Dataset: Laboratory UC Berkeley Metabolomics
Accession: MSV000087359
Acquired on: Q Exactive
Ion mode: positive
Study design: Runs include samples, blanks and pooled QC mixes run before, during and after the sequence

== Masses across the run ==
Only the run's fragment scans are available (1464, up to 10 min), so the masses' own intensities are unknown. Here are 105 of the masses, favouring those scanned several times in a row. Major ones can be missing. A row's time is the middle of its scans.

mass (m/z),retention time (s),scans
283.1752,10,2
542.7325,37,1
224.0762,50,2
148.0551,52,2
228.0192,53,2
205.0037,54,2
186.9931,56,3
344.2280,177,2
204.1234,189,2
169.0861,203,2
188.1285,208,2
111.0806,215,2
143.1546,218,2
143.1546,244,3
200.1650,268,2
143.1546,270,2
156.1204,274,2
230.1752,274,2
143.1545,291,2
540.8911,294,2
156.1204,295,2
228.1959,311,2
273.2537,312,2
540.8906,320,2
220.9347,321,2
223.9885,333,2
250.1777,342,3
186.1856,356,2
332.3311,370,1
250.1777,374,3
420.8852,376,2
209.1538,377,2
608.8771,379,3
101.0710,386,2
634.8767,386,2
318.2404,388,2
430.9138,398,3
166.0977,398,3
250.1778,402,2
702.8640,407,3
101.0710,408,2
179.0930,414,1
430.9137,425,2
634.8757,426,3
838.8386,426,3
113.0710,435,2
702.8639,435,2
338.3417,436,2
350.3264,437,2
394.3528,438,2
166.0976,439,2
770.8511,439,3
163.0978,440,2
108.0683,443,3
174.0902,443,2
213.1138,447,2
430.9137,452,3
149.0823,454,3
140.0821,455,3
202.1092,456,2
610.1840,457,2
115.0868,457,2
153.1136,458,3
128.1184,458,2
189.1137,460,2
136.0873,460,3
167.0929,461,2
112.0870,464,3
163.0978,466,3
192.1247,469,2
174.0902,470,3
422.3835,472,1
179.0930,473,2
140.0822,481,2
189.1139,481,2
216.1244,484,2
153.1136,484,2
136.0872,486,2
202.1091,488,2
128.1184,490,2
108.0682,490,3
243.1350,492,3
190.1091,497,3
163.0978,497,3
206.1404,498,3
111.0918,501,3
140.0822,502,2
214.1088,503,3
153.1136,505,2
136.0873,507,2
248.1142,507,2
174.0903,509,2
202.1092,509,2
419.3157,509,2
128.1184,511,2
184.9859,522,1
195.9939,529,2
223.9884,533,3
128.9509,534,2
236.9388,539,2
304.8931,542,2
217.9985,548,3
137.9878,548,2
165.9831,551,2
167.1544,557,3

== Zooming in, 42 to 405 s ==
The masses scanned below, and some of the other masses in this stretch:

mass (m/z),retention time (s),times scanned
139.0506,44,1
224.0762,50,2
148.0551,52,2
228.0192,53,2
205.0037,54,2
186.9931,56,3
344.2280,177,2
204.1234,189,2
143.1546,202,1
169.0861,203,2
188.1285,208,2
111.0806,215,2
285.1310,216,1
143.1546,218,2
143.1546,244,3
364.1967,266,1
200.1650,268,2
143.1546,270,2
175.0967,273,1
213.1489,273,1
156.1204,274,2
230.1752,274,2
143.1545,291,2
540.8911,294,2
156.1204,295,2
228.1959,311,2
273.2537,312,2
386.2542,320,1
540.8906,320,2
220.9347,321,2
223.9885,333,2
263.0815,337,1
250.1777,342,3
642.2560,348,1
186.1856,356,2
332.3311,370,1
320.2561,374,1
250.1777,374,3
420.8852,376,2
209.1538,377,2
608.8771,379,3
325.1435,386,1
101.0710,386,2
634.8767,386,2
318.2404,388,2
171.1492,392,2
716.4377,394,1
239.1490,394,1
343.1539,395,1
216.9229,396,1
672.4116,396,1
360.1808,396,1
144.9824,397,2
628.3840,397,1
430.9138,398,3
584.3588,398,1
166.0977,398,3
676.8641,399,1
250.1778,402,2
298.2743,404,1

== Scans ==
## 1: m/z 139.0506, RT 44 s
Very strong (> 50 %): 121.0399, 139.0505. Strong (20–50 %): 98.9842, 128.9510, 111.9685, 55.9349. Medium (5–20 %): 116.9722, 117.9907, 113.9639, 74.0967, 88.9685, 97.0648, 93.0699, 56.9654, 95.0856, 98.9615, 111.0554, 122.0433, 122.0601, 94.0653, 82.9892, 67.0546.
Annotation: Likely formula C6H6N2O2 ([M+H]+, ion C6H7N2O2+).

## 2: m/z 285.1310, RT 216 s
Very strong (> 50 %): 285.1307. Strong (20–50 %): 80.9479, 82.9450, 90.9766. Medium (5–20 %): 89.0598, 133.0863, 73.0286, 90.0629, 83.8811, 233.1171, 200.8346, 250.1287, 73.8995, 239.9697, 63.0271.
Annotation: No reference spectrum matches. No formula scored well. By mass alone: 89.0598 C4H9O2+, 73.0286 C3H5O2+. Often a marker: 89.0598 (polyethylene glycol unit); isomers are possible.

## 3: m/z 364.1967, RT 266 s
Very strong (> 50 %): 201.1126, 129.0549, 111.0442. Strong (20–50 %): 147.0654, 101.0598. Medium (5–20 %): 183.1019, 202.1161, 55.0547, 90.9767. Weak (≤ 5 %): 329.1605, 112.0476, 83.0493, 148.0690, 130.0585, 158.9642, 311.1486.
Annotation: [M+NH4]+ of C16H26O8; best candidate, uncertain: 6-[4-(5-carboxypentanoyloxy)butoxy]-6-oxohexanoic acid, O=C(O)CCCCC(=O)OCCCCOC(=O)CCCCC(=O)O. Likely class: Carboxylic acids and derivatives.
Assigned peaks: m/z 55.0547 C4H7+ | m/z 83.0493 C5H7O+ | m/z 101.0598 C5H9O2+ | m/z 111.0442 C6H7O2+ | m/z 129.0549 C6H9O3+ | m/z 147.0654 C6H11O4+ | m/z 183.1019 C10H15O3+ | m/z 201.1126 C10H17O4+ | m/z 329.1605 C16H25O7+ loss of H2O + NH3
Candidates for C16H26O8 [M+NH4]+, with the chance of each: 6-[4-(5-carboxypentanoyloxy)butoxy]-6-oxohexanoic acid, O=C(O)CCCCC(=O)OCCCCOC(=O)CCCCC(=O)O (62%) | 6-[3-(5-carboxypentanoyloxy)butoxy]-6-oxohexanoic acid, CC(CCOC(=O)CCCCC(=O)O)OC(=O)CCCCC(=O)O (15%) | other (23%)

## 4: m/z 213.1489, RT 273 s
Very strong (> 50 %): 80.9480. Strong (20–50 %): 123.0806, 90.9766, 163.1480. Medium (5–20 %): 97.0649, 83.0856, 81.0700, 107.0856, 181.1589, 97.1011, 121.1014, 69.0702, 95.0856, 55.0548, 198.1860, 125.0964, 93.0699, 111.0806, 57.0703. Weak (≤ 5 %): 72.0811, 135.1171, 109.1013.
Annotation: Best ion formula, uncertain: C12H21O3+.

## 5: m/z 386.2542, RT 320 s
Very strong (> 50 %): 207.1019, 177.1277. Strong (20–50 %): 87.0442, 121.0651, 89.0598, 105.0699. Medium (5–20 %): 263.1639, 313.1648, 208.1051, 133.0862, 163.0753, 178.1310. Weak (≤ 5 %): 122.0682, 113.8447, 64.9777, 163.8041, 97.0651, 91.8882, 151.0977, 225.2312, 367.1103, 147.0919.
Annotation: [M+NH4]+ of C20H32O6, probably Cc1cc(CCC(=O)OCCOCCOCCO)cc(C(C)(C)C)c1O. Likely class: Benzene and substituted derivatives.
Assigned peaks: m/z 87.0442 C4H7O2+ | m/z 89.0598 C4H9O2+ | m/z 105.0699 C8H9+ | m/z 121.0651 C8H9O+ | m/z 133.0862 C6H13O3+ | m/z 163.0753 C10H11O2+ | m/z 177.1277 C12H17O+ | m/z 207.1019 C12H15O3+ | m/z 313.1648 C16H25O6+ loss of C4H11N
Candidates for C20H32O6 [M+NH4]+, with the chance of each: Cc1cc(CCC(=O)OCCOCCOCCO)cc(C(C)(C)C)c1O (78%) | other (22%)

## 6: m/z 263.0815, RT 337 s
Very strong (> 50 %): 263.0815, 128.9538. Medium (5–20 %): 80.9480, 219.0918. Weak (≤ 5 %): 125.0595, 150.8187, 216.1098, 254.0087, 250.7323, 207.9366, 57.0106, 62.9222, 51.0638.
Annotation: Best ion formula, uncertain: C16H11N2O2+.

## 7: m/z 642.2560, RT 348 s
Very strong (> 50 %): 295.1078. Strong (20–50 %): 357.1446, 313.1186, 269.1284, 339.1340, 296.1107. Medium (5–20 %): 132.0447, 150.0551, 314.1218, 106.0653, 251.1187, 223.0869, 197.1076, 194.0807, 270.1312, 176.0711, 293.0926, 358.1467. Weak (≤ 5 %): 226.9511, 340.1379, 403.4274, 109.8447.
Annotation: Best ion formula, uncertain: C34H36N5O8+.
Assigned peaks: m/z 106.0653 C7H8N+ | m/z 132.0447 C8H6NO+ | m/z 150.0551 C8H8NO2+ | m/z 176.0711 C10H10NO2+ | m/z 194.0807 C10H12NO3+ | m/z 197.1076 C13H13N2+ | m/z 223.0869 C14H11N2O+ | m/z 251.1187 C16H15N2O+ | m/z 269.1284 C16H17N2O2+ | m/z 293.0926 C17H13N2O3+ | m/z 295.1078 C17H15N2O3+ | m/z 313.1186 C17H17N2O4+ | m/z 339.1340 C19H19N2O4+ | m/z 357.1446 C19H21N2O5+
Candidates for C34H32N4O8 [M+NH4]+, with the chance of each: O=C1Nc2ccc(cc2)Cc2ccc(cc2)NC(=O)OCCOC(=O)Nc2ccc(cc2)Cc2ccc(cc2)NC(=O)OCCO1 (in silico) (11%) | other (89%)

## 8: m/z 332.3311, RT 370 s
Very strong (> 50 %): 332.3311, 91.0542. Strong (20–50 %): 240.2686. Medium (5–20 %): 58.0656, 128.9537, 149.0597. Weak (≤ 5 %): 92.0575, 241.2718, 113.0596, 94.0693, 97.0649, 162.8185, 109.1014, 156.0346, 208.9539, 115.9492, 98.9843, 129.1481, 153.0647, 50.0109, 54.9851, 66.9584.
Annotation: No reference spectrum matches. Ranked ion formulas (unconfirmed): C23H42N+, score 0.37. By mass alone: 91.0542 C7H7+, 58.0656 C3H8N+. Often a marker: 91.0542 (benzyl or tropylium); isomers are possible.

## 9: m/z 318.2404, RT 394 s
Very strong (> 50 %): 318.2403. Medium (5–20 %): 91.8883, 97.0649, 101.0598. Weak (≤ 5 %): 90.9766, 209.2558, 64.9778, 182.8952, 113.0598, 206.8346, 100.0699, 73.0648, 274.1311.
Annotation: The ion is C18H33NNaO2+. Another ion of the same compound would help confirm this.

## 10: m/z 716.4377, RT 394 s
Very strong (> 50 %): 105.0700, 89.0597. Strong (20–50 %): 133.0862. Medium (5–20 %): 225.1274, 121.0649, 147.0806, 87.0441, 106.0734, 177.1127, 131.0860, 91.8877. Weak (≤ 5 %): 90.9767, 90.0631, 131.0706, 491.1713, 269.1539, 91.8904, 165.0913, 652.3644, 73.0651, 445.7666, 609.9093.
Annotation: Best ion formula, uncertain: C40H62NO10+.
Assigned peaks: m/z 87.0441 C4H7O2+ | m/z 105.0700 C8H9+ | m/z 121.0649 C8H9O+ | m/z 131.0860 C10H11+ | m/z 147.0806 C10H11O+ | m/z 225.1274 C16H17O+

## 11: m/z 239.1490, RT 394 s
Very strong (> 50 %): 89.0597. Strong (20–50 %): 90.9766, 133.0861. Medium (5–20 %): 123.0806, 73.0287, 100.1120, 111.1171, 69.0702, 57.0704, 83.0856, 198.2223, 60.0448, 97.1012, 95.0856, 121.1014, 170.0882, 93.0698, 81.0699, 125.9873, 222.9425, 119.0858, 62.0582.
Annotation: [M+H]+ of C10H22O6, probably pentaethylene glycol, OCCOCCOCCOCCOCCO. Likely class: Organooxygen compounds.
Assigned peaks: m/z 57.0704 C4H9+ | m/z 69.0702 C5H9+ | m/z 73.0287 C3H5O2+ | m/z 81.0699 C6H9+ | m/z 83.0856 C6H11+ | m/z 89.0597 C4H9O2+ | m/z 93.0698 C7H9+ | m/z 95.0856 C7H11+ | m/z 97.1012 C7H13+ | m/z 111.1171 C8H15+ | m/z 119.0858 C9H11+ | m/z 121.1014 C9H13+ | m/z 123.0806 C8H11O+ | m/z 133.0861 C6H13O3+
Candidates for C10H22O6 [M+H]+, with the chance of each: pentaethylene glycol, OCCOCCOCCOCCOCCO (82%) | other (18%)

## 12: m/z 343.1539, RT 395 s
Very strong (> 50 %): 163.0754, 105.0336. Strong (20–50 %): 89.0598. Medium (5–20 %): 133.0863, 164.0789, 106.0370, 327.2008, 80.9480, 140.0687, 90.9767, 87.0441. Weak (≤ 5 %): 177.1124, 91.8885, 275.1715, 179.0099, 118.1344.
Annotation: [M+H]+ of C20H22O5; best candidate, uncertain: Di(propylene glycol) dibenzoate, CC(COCC(C)OC(=O)c1ccccc1)OC(=O)c1ccccc1. Likely class: Benzene and substituted derivatives.
Assigned peaks: m/z 87.0441 C4H7O2+ | m/z 105.0336 C7H5O+ | m/z 163.0754 C10H11O2+
Candidates for C20H22O5 [M+H]+, with the chance of each: Di(propylene glycol) dibenzoate, CC(COCC(C)OC(=O)c1ccccc1)OC(=O)c1ccccc1 (58%) | 2-(2-benzoyloxypropoxy)propyl benzoate, CC(COC(=O)c1ccccc1)OCC(C)OC(=O)c1ccccc1 (11%) | 3-(3-benzoyloxypropoxy)propyl benzoate, O=C(OCCCOCCCOC(=O)c1ccccc1)c1ccccc1 (10%) | 2-(1-benzoyloxypropan-2-yloxy)propyl benzoate, CC(COC(=O)c1ccccc1)OC(C)COC(=O)c1ccccc1 (9%) | other (12%)

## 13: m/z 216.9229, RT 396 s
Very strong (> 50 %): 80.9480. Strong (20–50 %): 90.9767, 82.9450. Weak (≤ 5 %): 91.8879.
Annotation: Likely salt cluster ion: C2O2ClF3Na3+.

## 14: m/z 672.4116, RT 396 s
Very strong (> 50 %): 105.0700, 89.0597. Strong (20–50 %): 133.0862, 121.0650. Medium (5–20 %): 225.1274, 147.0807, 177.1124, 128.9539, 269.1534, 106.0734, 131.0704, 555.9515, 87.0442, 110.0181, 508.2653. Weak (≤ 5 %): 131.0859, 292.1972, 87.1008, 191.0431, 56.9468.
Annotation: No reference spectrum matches. No formula scored well. By mass alone: 105.0700 C8H9+, 89.0597 C4H9O2+, 87.0442 C4H7O2+. Often a marker: 89.0597 (polyethylene glycol unit); isomers are possible.

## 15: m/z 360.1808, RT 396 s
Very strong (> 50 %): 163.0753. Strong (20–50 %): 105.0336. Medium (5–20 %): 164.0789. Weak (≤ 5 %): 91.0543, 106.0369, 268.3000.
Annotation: Elutes with scan 12, and the two masses fit one molecule, C20H22O5, as [M+H]+ there and [M+NH4]+ here. [M+NH4]+ of C20H22O5; best candidate, uncertain: Di(propylene glycol) dibenzoate, CC(COCC(C)OC(=O)c1ccccc1)OC(=O)c1ccccc1. Likely class: Benzene and substituted derivatives.
Assigned peaks: m/z 105.0336 C7H5O+ | m/z 163.0753 C10H11O2+
Candidates for C20H22O5 [M+NH4]+, with the chance of each: Di(propylene glycol) dibenzoate, CC(COCC(C)OC(=O)c1ccccc1)OC(=O)c1ccccc1 (63%) | 2-(2-benzoyloxypropoxy)propyl benzoate, CC(COC(=O)c1ccccc1)OCC(C)OC(=O)c1ccccc1 (14%) | 2-(1-benzoyloxypropan-2-yloxy)propyl benzoate, CC(COC(=O)c1ccccc1)OC(C)COC(=O)c1ccccc1 (6%) | 3-(3-benzoyloxypropoxy)propyl benzoate, O=C(OCCCOCCCOC(=O)c1ccccc1)c1ccccc1 (4%) | other (13%)

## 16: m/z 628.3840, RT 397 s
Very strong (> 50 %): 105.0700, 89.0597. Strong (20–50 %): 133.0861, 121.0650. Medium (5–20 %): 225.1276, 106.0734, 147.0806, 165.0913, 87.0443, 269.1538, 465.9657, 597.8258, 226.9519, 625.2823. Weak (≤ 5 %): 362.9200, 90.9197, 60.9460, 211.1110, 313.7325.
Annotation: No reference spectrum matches. Ranked ion formulas (unconfirmed): C36H54NO8+, score 0.20. By mass alone: 105.0700 C8H9+, 89.0597 C4H9O2+, 87.0443 C4H7O2+. Often a marker: 89.0597 (polyethylene glycol unit); isomers are possible.

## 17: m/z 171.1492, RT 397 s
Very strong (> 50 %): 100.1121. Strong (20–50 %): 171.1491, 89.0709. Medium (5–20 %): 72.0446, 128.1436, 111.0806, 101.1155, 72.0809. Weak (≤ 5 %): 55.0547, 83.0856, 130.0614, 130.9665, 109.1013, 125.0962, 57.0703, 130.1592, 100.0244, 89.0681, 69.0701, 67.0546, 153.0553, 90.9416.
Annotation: Likely formula C9H18N2O ([M+H]+, ion C9H19N2O+).
Assigned peaks: m/z 55.0547 C4H7+ | m/z 72.0446 C3H6NO+ loss of C6H13N | m/z 72.0809 C4H10N+ loss of C5H9NO | m/z 83.0856 C6H11+ loss of C3H8N2O | m/z 89.0709 C3H9N2O+ loss of C6H10 | m/z 100.1121 C6H14N+ loss of C3H5NO | m/z 111.0806 C7H11O+ loss of C2H8N2 | m/z 128.1436 C8H18N+ loss of HNCO | m/z 171.1491 C9H19N2O+ precursor
Candidates for C9H18N2O [M+H]+, with the chance of each: 3-amino-N-cyclohexylpropanamide, NCCC(=O)NC1CCCCC1 (4%) | 1-Cyclohexyl-3-ethylurea, CCNC(=O)NC1CCCCC1 (4%) | 2-amino-N-cyclohexylpropanamide, CC(N)C(=O)NC1CCCCC1 (3%) | other (89%)

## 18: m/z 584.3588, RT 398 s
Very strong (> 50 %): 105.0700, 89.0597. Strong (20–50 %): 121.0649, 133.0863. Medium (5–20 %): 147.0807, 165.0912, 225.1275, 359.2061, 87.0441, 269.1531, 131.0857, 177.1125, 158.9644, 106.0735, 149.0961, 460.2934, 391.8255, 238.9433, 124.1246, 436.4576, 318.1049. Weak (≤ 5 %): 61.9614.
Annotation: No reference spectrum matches. No formula scored well. By mass alone: 131.0857 C10H11+, 105.0700 C8H9+, 89.0597 C4H9O2+, 87.0441 C4H7O2+. Often a marker: 89.0597 (polyethylene glycol unit); isomers are possible.

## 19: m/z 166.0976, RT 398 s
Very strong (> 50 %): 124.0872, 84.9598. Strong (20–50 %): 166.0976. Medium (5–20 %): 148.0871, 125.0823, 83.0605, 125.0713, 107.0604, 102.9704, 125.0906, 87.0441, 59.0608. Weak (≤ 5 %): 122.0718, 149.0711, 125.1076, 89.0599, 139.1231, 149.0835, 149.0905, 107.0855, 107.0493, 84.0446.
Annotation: Likely formula C8H11N3O ([M+H]+, ion C8H12N3O+).
Assigned peaks: m/z 59.0608 C2H7N2+ | m/z 83.0605 C4H7N2+ loss of C4H5NO | m/z 107.0604 C6H7N2+ loss of C2H5NO | m/z 124.0872 C6H10N3+ loss of C2H2O | m/z 125.0713 C6H9N2O+ loss of C2H3N | m/z 148.0871 C8H10N3+ loss of H2O | m/z 166.0976 C8H12N3O+ precursor
Candidates for C8H11N3O [M+H]+, with the chance of each: N-(2,4-diaminophenyl)acetamide, CC(=O)Nc1ccc(N)cc1N (8%) | CC(=O)Nc1cnc(C)nc1C (in silico) (5%) | N-(2,5-dimethylpyrimidin-4-yl)acetamide, CC(=O)Nc1nc(C)ncc1C (in silico) (3%) | other (84%)

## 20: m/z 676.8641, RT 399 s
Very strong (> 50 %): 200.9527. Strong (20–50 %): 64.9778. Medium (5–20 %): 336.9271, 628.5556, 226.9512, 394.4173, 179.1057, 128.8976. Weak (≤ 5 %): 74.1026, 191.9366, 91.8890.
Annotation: Reads as inorganic or metal-containing ion.

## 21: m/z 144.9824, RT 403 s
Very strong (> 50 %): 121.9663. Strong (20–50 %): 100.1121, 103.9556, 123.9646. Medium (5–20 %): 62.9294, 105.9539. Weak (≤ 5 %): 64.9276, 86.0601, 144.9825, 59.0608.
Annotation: Reads as inorganic or metal-containing ion.

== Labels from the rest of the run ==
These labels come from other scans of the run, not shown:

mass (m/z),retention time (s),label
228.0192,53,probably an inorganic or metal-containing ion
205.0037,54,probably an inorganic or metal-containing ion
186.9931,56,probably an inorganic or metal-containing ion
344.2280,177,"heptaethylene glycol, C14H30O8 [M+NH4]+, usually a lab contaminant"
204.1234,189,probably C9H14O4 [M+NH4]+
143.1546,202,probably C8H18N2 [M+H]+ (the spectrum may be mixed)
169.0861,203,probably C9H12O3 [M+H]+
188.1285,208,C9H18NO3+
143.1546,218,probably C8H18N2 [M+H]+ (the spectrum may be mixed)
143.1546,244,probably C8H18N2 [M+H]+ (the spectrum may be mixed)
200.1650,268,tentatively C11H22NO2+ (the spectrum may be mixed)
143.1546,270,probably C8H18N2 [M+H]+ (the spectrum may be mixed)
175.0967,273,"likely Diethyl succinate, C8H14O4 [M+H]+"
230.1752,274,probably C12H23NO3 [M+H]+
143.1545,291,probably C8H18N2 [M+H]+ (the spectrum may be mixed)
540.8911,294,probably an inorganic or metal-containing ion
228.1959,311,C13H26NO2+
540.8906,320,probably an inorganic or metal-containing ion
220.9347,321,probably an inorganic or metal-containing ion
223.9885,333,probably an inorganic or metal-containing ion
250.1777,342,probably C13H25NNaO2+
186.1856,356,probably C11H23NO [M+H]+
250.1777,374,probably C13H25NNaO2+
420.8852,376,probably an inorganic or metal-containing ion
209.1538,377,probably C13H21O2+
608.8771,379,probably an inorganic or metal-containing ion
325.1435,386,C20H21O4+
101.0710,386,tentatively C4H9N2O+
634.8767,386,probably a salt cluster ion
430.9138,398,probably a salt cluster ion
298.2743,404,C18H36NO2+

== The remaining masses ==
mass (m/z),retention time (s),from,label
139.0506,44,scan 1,probably C6H6N2O2 [M+H]+
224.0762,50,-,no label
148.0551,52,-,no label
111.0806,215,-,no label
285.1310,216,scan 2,no label
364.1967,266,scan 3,"tentatively 6-[4-(5-carboxypentanoyloxy)butoxy]-6-oxohexanoic acid, C16H26O8 [M+NH4]+, usually a lab contaminant"
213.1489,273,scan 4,tentatively C12H21O3+
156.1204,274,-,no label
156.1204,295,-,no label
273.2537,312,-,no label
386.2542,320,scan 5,"likely Cc1cc(CCC(=O)OCCOCCOCCO)cc(C(C)(C)C)c1O, C20H32O6 [M+NH4]+, usually a lab contaminant"
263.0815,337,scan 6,tentatively C16H11N2O2+
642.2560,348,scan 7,tentatively C34H36N5O8+
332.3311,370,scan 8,no label
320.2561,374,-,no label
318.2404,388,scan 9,probably C18H33NNaO2+
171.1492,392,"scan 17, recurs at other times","probably C9H18N2O [M+H]+ (perhaps background, or a peak's tail)"
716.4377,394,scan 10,"tentatively C40H62NO10+, in a PEG-type series, so probably a contaminant"
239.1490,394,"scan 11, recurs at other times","likely pentaethylene glycol, C10H22O6 [M+H]+, usually a lab contaminant (perhaps background, or a peak's tail)"
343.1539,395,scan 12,"tentatively Di(propylene glycol) dibenzoate, C20H22O5 [M+H]+, usually a lab contaminant"
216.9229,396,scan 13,probably a salt cluster ion
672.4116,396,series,"probably an ethoxylated polymer, one of a series 44.026 Da apart in neutral mass"
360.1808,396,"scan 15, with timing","probably [M+NH4]+ of the molecule that gives 343.1539 (tentatively Di(propylene glycol) dibenzoate), usually a lab contaminant"
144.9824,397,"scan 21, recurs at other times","probably an inorganic or metal-containing ion (perhaps background, or a peak's tail)"
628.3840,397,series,"probably an ethoxylated polymer, one of a series 44.026 Da apart in neutral mass"
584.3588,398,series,"probably an ethoxylated polymer, one of a series 44.026 Da apart in neutral mass"
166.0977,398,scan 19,probably C8H11N3O [M+H]+
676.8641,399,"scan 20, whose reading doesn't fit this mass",no label
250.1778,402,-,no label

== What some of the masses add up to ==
- At 395 s, 2 masses probably come from one molecule, tentatively Di(propylene glycol) dibenzoate (C20H22O5), usually a lab contaminant: 343.1539 [M+H]+ and 360.1808 [M+NH4]+.